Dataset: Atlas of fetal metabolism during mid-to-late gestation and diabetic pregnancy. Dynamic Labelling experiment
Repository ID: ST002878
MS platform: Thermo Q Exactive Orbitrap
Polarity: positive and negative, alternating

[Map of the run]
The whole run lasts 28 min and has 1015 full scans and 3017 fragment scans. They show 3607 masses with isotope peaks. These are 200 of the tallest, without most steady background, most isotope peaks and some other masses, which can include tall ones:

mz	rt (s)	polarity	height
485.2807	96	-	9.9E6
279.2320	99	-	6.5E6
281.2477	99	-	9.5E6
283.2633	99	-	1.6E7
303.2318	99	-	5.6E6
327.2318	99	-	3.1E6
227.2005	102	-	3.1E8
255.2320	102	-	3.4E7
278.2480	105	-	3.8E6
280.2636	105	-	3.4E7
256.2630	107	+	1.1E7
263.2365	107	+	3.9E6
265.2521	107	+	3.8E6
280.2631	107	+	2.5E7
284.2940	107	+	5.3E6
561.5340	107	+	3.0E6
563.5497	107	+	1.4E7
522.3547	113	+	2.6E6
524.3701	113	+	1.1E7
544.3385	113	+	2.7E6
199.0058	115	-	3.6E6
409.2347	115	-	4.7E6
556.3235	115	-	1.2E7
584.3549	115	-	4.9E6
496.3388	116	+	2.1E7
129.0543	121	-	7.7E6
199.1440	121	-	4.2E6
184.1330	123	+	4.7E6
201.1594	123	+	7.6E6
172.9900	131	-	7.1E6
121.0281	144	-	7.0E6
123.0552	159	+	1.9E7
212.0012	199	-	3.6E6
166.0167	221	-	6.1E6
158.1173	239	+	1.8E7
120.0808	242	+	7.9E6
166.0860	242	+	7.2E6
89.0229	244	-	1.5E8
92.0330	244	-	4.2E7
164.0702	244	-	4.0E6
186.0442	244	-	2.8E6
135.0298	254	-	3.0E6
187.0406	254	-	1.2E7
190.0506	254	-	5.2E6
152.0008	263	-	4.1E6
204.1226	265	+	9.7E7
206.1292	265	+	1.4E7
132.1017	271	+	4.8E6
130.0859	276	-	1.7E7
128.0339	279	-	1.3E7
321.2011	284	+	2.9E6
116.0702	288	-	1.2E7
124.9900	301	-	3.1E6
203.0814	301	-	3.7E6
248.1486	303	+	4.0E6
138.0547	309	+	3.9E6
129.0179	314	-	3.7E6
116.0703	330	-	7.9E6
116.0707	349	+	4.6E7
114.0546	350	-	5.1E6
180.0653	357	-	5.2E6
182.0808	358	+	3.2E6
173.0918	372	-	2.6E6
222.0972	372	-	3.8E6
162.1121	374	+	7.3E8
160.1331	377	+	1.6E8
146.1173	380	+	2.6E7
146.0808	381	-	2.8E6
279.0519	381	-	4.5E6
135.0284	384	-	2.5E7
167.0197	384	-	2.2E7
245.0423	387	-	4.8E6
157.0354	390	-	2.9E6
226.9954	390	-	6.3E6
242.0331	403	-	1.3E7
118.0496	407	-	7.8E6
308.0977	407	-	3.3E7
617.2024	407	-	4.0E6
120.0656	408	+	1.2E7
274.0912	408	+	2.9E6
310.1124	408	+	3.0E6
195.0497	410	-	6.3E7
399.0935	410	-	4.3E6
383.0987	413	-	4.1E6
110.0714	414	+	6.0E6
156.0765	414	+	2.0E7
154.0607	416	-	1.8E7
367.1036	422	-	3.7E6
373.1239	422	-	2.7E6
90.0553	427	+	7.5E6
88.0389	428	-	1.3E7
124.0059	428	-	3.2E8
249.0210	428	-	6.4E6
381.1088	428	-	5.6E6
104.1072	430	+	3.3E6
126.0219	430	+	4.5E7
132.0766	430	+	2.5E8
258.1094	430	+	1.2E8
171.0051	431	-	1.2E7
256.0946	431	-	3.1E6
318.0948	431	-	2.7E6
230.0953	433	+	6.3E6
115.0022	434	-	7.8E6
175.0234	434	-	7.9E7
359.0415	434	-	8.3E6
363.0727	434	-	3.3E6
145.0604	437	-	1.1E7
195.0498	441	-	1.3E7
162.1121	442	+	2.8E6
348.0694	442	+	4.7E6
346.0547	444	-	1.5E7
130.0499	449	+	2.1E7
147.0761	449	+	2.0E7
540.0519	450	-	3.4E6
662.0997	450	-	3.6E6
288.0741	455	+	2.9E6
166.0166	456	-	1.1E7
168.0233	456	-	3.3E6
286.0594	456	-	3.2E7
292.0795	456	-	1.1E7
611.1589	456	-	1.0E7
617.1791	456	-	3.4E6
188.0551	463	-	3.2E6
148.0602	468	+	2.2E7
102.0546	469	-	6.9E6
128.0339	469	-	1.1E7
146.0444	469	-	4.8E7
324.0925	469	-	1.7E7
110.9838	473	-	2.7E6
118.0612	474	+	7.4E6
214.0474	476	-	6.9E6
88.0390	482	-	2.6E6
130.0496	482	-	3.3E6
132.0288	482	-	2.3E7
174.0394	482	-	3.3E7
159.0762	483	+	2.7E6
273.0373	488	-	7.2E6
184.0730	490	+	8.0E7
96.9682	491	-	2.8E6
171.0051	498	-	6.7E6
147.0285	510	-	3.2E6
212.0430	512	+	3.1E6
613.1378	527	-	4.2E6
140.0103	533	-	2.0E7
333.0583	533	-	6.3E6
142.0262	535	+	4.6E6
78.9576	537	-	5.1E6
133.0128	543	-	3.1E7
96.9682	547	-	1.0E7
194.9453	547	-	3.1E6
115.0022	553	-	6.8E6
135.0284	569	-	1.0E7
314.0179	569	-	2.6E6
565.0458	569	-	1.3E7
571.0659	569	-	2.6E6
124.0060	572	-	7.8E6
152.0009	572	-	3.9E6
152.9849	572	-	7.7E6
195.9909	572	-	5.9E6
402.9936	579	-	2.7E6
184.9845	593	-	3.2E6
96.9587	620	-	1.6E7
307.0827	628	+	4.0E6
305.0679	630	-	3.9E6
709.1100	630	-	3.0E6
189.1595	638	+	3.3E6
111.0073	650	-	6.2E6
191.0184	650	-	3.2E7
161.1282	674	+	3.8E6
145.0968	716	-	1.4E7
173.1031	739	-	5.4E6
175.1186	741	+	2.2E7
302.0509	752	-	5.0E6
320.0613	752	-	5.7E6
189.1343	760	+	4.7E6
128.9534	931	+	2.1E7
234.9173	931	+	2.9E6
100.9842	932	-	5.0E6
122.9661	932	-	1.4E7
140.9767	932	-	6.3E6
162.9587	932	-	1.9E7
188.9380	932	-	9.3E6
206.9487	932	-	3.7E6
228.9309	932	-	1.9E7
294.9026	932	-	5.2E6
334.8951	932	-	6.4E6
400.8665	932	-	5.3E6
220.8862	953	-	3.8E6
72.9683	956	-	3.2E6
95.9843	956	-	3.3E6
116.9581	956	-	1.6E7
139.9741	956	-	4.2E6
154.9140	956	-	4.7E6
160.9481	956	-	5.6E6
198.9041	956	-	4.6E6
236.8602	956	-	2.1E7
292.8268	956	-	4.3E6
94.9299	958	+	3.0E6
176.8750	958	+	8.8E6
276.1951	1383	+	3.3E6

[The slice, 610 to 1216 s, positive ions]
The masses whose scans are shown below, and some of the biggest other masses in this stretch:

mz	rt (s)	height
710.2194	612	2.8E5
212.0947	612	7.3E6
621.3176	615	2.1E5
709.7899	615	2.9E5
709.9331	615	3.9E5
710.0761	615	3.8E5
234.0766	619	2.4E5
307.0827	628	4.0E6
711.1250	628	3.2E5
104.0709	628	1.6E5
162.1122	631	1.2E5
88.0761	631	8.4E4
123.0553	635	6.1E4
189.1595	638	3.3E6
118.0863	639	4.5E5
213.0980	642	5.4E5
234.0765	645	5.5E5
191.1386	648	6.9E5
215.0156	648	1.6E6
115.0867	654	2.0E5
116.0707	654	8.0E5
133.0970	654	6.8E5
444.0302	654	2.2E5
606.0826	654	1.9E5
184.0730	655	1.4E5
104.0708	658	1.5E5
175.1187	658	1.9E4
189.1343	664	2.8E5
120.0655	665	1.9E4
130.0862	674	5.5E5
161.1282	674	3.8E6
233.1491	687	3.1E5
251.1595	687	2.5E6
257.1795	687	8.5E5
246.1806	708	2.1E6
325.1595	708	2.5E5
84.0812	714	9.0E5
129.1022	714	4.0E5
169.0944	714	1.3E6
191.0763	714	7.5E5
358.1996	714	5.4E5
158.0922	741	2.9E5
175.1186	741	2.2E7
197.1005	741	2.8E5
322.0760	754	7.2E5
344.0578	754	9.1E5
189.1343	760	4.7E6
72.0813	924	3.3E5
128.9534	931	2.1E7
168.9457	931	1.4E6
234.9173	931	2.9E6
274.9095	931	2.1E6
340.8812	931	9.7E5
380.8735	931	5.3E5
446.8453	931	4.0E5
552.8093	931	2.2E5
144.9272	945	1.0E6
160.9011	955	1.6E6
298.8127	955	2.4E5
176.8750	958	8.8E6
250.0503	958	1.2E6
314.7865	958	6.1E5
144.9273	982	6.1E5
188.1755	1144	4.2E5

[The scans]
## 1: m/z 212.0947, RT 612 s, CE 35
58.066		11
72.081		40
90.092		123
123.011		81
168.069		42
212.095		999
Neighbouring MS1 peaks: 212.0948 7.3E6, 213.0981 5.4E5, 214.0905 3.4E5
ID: Ion formula C7H18NO4S+; adduct and structure open.
Fragment ions:
212.095 C7H18NO4S+ precursor
168.069 C5H14NO3S+ loss of C2H4O
123.011 C3H7O3S+ loss of C4H11NO
90.092 C4H12NO+
72.081 C4H10N+
58.066 C3H8N+

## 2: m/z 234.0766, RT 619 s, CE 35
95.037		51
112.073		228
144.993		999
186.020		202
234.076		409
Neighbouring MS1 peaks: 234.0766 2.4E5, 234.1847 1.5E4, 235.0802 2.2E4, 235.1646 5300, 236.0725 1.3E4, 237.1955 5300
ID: [M+Na]+ of C7H17NO4S; best candidate, uncertain: C[N+](C)(CCO)CCCS(=O)(=O)[O-].
Chance of each structure for C7H17NO4S [M+Na]+:
C[N+](C)(CCO)CCCS(=O)(=O)[O-] 52%
something else 48%
Fragment ions:
234.076 C7H17NNaO4S+ precursor
144.993 C3H6NaO3S+ loss of C4H11NO
112.073 C4H11NNaO+

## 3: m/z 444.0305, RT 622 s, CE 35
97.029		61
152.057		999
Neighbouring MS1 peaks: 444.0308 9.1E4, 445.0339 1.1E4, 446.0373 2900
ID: Tentatively Guanosine diphosphate, Nc1nc(=O)c2ncn(C3OC(COP(=O)(O)OP(=O)(O)O)C(O)C3O)c2[nH]1 or a related isomer (C10H15N5O11P2, [M+H]+).
Chance of each structure for C10H15N5O11P2 [M+H]+:
Guanosine diphosphate, Nc1nc(=O)c2ncn(C3OC(COP(=O)(O)OP(=O)(O)O)C(O)C3O)c2[nH]1 44%
Nc1nc2c(ncn2C2OC(CO)C(OP(=O)(O)OP(=O)(O)O)C2O)c(=O)[nH]1 4%
something else 52%
Fragment ions:
152.057 C5H6N5O+
97.029 C5H5O2+

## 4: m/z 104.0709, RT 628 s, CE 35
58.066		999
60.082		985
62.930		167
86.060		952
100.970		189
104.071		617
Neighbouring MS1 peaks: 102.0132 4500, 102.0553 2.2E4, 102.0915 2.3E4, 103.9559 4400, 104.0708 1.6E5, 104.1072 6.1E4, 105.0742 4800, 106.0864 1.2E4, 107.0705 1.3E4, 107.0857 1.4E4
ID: Ion formula C4H10NO2+; adduct and structure open.
Chance of each structure:
gamma-Butyrolactone, O=C1CCCO1 as [M+NH4]+ 27%
1-amino-1-hydroxybutan-2-one, CCC(=O)C(N)O as [M+H]+ 4%
something else 69%
Fragment ions:
104.071 C4H10NO2+ precursor
86.060 C4H8NO+ loss of H2O
60.082 C3H10N+ loss of CO2
58.066 C3H8N+ loss of CH2O2

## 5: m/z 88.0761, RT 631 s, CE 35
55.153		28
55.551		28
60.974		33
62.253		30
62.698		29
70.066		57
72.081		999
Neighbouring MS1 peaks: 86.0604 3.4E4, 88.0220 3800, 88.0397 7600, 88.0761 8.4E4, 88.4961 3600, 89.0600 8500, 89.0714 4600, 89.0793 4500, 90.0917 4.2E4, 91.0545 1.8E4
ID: Ion formula C4H10NO+; adduct and structure open.

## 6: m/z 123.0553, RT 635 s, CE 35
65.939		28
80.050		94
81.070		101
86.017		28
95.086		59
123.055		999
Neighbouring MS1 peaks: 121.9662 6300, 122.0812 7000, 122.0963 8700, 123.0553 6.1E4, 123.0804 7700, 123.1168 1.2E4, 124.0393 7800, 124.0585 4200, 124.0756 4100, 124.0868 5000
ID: Ion formula C6H7N2O+; adduct and structure open. This scan alone may not settle the call.

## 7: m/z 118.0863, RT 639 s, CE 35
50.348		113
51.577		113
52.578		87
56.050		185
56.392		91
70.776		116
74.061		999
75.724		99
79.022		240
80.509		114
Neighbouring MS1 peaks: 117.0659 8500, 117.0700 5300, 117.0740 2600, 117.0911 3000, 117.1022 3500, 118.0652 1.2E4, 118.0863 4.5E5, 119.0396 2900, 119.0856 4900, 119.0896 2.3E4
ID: Ion formula C5H12NO2+; adduct and structure open.
Fragment ions:
74.061 C3H8NO+ loss of C2H4O
56.050 C3H6N+ loss of C2H6O2

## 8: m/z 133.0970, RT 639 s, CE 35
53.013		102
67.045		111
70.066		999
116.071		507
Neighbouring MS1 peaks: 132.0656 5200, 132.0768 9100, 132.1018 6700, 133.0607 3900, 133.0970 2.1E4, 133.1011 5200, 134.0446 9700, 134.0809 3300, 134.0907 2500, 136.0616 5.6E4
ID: Likely formula C5H12N2O2 ([M+H]+, ion C5H13N2O2+).
Chance of each structure for C5H12N2O2 [M+H]+:
Ornithine, NCCCC(N)C(=O)O 27%
something else 73%
Fragment ions:
116.071 C5H10NO2+ loss of NH3
70.066 C4H8N+ loss of CH5NO2
53.013 C2HN2+

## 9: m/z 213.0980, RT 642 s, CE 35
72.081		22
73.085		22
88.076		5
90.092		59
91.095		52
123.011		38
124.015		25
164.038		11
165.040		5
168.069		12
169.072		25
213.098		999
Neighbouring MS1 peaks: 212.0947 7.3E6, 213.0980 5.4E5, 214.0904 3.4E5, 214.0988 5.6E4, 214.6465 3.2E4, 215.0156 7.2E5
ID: Ion formula C7H18NO4S+; adduct and structure open. Likely class: Organic sulfonic acids and derivatives. The selected precursor is its M+1 isotope peak.

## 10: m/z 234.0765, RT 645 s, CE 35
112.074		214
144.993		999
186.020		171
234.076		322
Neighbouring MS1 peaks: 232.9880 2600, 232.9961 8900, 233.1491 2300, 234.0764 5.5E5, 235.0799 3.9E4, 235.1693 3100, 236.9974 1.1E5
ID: [M+Na]+ of C7H17NO4S; best candidate, uncertain: C[N+](C)(CCO)CCCS(=O)(=O)[O-].
Chance of each structure for C7H17NO4S [M+Na]+:
C[N+](C)(CCO)CCCS(=O)(=O)[O-] 53%
something else 47%
Fragment ions:
234.076 C7H17NNaO4S+ precursor
144.993 C3H6NaO3S+ loss of C4H11NO
112.074 C4H11NNaO+

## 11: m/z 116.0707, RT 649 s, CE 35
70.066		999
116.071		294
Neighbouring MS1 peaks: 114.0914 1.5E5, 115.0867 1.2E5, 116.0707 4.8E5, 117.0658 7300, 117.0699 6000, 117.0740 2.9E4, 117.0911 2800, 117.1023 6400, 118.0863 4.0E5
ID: Comes out with scan 8, and the two masses fit one molecule, C5H12N2O2, as [M+H]+ there and [M+H-NH3]+ here. Going by this scan only: Proline, O=C(O)C1CCCN1; C5H9NO2, [M+H]+. No standard was run.
Chance of each structure for C5H9NO2 [M+H]+:
Proline, O=C(O)C1CCCN1 92%
something else 8%
Fragment ions:
116.071 C5H10NO2+ precursor
70.066 C4H8N+ pyrrolinium (proline/pyrrolidine immonium)

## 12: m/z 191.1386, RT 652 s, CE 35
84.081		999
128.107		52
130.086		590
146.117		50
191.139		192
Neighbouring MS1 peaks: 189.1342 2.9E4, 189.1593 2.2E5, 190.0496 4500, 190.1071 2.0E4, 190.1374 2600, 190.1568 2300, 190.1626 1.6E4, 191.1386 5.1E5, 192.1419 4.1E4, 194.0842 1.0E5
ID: Likely 2-amino-6-(2-hydroxyethylamino)hexanoic acid, NC(CCCCNCCO)C(=O)O (C8H18N2O3, [M+H]+).
Chance of each structure for C8H18N2O3 [M+H]+:
2-amino-6-(2-hydroxyethylamino)hexanoic acid, NC(CCCCNCCO)C(=O)O 74%
something else 26%
Fragment ions:
191.139 C8H19N2O3+ precursor
146.117 C7H16NO2+ loss of CH3NO
130.086 C6H12NO2+ from *CCCCC(N)C(=O)O
128.107 C7H14NO+ loss of CH5NO2
84.081 C5H10N+

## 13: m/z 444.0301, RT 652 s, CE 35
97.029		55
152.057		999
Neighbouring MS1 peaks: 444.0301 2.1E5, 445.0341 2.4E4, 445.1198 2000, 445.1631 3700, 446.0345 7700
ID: Likely Guanosine diphosphate, Nc1nc(=O)c2ncn(C3OC(COP(=O)(O)OP(=O)(O)O)C(O)C3O)c2[nH]1 (C10H15N5O11P2, [M+H]+). Likely class: Purine nucleotides.
Chance of each structure for C10H15N5O11P2 [M+H]+:
Guanosine diphosphate, Nc1nc(=O)c2ncn(C3OC(COP(=O)(O)OP(=O)(O)O)C(O)C3O)c2[nH]1 74%
something else 26%
Fragment ions:
152.057 C5H6N5O+ protonated guanine
97.029 C5H5O2+

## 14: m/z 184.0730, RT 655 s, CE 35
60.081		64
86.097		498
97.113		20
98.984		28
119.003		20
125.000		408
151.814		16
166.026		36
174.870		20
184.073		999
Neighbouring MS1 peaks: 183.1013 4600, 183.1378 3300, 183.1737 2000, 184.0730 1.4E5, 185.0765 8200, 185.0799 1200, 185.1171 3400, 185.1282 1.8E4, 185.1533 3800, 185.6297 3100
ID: Phosphocholine, C[N+](C)(C)CCOP(=O)([O-])O; C5H15NO4P, [M]+. No standard was run.
Chance of each structure for C5H14NO4P [M]+:
Phosphocholine, C[N+](C)(C)CCOP(=O)([O-])O 96%
something else 4%
Fragment ions:
184.073 C5H15NO4P+ precursor
125.000 C2H6O4P+ loss of C3H9N
98.984 H4O4P+ loss of C5H11N
86.097 C5H12N+ loss of H3PO4
60.081 C3H10N+ protonated trimethylamine

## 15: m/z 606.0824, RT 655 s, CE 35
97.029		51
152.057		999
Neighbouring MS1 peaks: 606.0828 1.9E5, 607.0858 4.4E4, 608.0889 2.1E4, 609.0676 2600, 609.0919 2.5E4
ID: Likely formula C16H25N5O16P2 ([M+H]+, ion C16H26N5O16P2+).
Fragment ions:
152.057 C5H6N5O+
97.029 C5H5O2+

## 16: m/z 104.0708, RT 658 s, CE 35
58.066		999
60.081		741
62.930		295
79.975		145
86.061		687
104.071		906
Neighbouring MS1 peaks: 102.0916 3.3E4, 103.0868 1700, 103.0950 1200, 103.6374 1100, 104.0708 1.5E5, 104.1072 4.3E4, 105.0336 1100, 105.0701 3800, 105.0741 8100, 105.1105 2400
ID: Likely formula C4H9NO2 ([M+H]+, ion C4H10NO2+).
Chance of each structure for C4H9NO2 [M+H]+:
1-[hydroxy(methyl)amino]propan-2-one, CC(=O)CN(C)O 5%
1-amino-1-hydroxybutan-2-one, CCC(=O)C(N)O 4%
3-aminoisobutanoic acid, CC(CN)C(=O)O 3%
something else 88%
Fragment ions:
104.071 C4H10NO2+ precursor
86.061 C4H8NO+ loss of H2O
60.081 C3H10N+ loss of CO2
58.066 C3H8N+ loss of CH2O2

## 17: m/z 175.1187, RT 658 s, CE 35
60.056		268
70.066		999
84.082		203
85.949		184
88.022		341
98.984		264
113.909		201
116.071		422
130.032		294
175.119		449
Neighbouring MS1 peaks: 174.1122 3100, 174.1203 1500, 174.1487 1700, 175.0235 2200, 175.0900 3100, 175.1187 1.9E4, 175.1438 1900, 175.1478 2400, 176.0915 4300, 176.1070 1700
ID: Likely Arginine, NC(N)=NCCCC(N)C(=O)O or a close isomer (C6H14N4O2, [M+H]+). Likely class: Carboxylic acids and derivatives.
Chance of each structure for C6H14N4O2 [M+H]+:
Arginine, NC(N)=NCCCC(N)C(=O)O 42%
something else 58%
Fragment ions:
175.119 C6H15N4O2+ precursor
116.071 C5H10NO2+ loss of CH5N3
84.082 C5H10N+ loss of CH5N3O2
70.066 C4H8N+

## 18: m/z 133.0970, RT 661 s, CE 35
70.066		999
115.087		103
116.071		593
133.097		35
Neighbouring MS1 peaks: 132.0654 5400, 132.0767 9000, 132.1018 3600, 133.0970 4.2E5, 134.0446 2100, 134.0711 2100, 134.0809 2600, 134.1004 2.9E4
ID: This mass peaks at the same time as that of scan 11, and the two masses fit one molecule, C5H9NO2, as [M+H]+ there and [M+NH4]+ here. From this scan alone: Likely Ornithine, NCCCC(N)C(=O)O (C5H12N2O2, [M+H]+). Likely class: Carboxylic acids and derivatives.
Chance of each structure for C5H12N2O2 [M+H]+:
Ornithine, NCCCC(N)C(=O)O 83%
something else 17%
Fragment ions:
133.097 C5H13N2O2+ precursor
116.071 C5H10NO2+ loss of NH3
115.087 C5H11N2O+ loss of H2O
70.066 C4H8N+ loss of CH5NO2

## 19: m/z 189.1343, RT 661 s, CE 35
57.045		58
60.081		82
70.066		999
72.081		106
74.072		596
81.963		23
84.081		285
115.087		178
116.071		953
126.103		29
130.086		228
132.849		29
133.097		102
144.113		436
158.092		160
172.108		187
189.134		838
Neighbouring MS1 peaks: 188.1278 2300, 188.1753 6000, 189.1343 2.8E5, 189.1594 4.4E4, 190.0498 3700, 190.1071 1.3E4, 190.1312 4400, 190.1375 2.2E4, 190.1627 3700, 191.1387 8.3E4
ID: [M+H]+, C7H16N4O2, CNC(=N)NCCCC(N)C(=O)O, Targinine [level 2].
Fragment ions:
189.134 C7H17N4O2+ precursor
172.108 C7H14N3O2+ loss of NH3
158.092 C6H12N3O2+ loss of CH5N
144.113 C6H14N3O+ loss of CH3NO
133.097 C5H13N2O2+ from *NCCCC(N)C(=O)O
126.103 C6H12N3+ loss of CH5NO2
116.071 C5H10NO2+ from *CCCC(N)C(=O)O
115.087 C5H11N2O+ loss of C2H6N2O
72.081 C4H10N+
70.066 C4H8N+
57.045 C2H5N2+

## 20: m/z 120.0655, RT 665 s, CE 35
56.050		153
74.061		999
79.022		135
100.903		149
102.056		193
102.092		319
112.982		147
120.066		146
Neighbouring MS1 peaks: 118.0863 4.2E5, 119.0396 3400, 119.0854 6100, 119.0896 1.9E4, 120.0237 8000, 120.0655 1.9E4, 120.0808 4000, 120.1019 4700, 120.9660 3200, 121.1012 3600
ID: Likely formula C4H9NO3 ([M+H]+, ion C4H10NO3+). Likely class: Carboxylic acids and derivatives.
Chance of each structure for C4H9NO3 [M+H]+:
threonine, CC(O)C(N)C(=O)O 15%
something else 85%
Fragment ions:
120.066 C4H10NO3+ precursor
102.056 C4H8NO2+ loss of H2O
74.061 C3H8NO+ loss of CH2O2
56.050 C3H6N+ loss of CH2O2 + H2O

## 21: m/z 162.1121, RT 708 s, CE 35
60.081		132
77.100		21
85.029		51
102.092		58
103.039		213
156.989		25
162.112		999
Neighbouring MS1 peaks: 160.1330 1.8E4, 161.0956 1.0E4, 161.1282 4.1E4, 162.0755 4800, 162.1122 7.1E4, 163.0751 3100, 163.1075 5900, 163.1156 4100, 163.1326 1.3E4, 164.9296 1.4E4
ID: Ion formula C7H16NO3+; adduct and structure open.
Fragment ions:
162.112 C7H16NO3+ precursor
103.039 C4H7O3+ loss of C3H9N
102.092 C5H12NO+ loss of C2H4O2
85.029 C4H5O2+
60.081 C3H10N+

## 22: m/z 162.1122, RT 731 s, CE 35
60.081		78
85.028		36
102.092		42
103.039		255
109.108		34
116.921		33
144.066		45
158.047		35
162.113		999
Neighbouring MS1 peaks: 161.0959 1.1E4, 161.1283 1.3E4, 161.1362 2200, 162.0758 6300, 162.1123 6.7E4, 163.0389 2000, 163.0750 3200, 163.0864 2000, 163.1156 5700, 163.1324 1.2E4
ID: Ion formula C7H16NO3+; adduct and structure open.
Fragment ions:
162.113 C7H16NO3+ precursor
103.039 C4H7O3+ loss of C3H9N
102.092 C5H12NO+ loss of C2H4O2
85.028 C4H5O2+
60.081 C3H10N+

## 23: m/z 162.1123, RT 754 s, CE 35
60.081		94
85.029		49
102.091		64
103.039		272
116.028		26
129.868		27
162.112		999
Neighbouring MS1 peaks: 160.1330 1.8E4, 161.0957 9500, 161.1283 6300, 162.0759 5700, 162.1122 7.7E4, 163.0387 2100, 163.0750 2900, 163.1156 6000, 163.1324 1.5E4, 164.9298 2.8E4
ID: Ion formula C7H16NO3+; adduct and structure open.
Fragment ions:
162.112 C7H16NO3+ precursor
103.039 C4H7O3+ loss of C3H9N
102.091 C5H12NO+ loss of C2H4O2
85.029 C4H5O2+
60.081 C3H10N+

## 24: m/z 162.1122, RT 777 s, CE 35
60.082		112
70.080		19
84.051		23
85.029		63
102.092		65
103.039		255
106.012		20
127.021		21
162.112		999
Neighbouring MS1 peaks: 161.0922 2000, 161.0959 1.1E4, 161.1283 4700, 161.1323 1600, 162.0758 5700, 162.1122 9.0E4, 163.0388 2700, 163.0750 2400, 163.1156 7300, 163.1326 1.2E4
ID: Ion formula C7H16NO3+; adduct and structure open.
Fragment ions:
162.112 C7H16NO3+ precursor
103.039 C4H7O3+ loss of C3H9N
102.092 C5H12NO+ loss of C2H4O2
85.029 C4H5O2+
60.082 C3H10N+

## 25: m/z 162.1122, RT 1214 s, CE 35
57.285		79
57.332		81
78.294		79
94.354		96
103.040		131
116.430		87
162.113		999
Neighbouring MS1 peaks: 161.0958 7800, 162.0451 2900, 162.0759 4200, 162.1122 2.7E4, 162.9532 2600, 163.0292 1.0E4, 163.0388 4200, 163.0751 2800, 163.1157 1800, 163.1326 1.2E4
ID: Ion formula C7H16NO3+; adduct and structure open. This scan alone may not settle the call.

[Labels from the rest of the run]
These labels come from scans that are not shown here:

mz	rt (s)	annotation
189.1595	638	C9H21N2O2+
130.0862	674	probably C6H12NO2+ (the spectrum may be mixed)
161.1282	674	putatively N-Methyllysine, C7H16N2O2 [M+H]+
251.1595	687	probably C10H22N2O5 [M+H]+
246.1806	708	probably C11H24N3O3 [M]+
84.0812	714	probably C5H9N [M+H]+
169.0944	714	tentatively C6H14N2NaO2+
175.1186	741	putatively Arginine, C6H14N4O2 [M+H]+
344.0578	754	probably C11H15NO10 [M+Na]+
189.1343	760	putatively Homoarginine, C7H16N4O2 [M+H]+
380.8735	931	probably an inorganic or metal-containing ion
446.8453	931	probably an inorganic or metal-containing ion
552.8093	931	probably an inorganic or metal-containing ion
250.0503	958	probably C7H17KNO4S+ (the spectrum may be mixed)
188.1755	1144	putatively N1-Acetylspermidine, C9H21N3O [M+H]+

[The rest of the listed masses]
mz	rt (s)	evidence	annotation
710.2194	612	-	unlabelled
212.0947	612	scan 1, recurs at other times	C7H18NO4S+ (perhaps background, or a peak's tail)
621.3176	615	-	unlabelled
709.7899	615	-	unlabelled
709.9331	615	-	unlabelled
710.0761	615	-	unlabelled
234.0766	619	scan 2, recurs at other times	tentatively C[N+](C)(CCO)CCCS(=O)(=O)[O-], C7H17NO4S [M+Na]+, usually a lab contaminant (perhaps background, or a peak's tail)
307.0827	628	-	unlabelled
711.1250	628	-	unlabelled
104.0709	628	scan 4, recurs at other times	C4H10NO2+ (perhaps background, or a peak's tail)
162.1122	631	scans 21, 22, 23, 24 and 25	C7H16NO3+
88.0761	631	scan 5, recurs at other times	probably C4H10NO+ (perhaps background, or a peak's tail)
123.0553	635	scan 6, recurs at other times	probably C6H7N2O+ (perhaps background, or a peak's tail)
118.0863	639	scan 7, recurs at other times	C5H12NO2+ (perhaps background, or a peak's tail)
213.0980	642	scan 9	perhaps an isotope peak of C7H18NO4S+
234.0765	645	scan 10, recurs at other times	tentatively C[N+](C)(CCO)CCCS(=O)(=O)[O-], C7H17NO4S [M+Na]+, usually a lab contaminant (perhaps background, or a peak's tail)
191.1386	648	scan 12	likely 2-amino-6-(2-hydroxyethylamino)hexanoic acid, C8H18N2O3 [M+H]+
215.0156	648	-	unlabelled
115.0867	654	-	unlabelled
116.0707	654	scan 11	Proline, C5H9NO2 [M+H]+
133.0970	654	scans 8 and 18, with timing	likely Ornithine, C5H12N2O2 [M+H]+, though it may just be [M+NH4]+ of the molecule that gives 116.0707 (Proline)
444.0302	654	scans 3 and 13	likely Guanosine diphosphate, C10H15N5O11P2 [M+H]+
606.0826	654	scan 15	probably C16H25N5O16P2 [M+H]+
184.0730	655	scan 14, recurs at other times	Phosphocholine, C5H15NO4P [M]+ (perhaps background, or a peak's tail)
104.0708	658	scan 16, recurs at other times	probably C4H9NO2 [M+H]+ (perhaps background, or a peak's tail)
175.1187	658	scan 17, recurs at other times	likely Arginine or an isomer, C6H14N4O2 [M+H]+ (perhaps background, or a peak's tail)
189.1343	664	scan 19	putatively Targinine, C7H16N4O2 [M+H]+
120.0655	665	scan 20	probably C4H9NO3 [M+H]+
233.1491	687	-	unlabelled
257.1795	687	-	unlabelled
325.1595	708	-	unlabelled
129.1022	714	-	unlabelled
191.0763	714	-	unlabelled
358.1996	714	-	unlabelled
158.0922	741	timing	probably [M+H-NH3]+ of the molecule that gives 175.1186 (putatively Arginine)
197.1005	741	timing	probably [M+Na]+ of the molecule that gives 175.1186 (putatively Arginine)
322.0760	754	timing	probably [M+H]+ of the molecule that gives 344.0578 (C11H15NO10)
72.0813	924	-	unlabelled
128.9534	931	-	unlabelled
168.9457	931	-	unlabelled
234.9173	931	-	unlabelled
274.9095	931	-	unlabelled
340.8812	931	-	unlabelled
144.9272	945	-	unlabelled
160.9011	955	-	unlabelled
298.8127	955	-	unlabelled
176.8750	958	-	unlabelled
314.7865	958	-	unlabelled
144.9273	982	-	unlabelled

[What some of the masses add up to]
- At 741 s, 3 masses probably come from one molecule, putatively Arginine (C6H14N4O2): 175.1186 [M+H]+, 197.1005 [M+Na]+ and 158.0922 [M+H-NH3]+.
- At 754 s, 2 masses probably come from one molecule, C11H15NO10: 344.0578 [M+Na]+ and 322.0760 [M+H]+.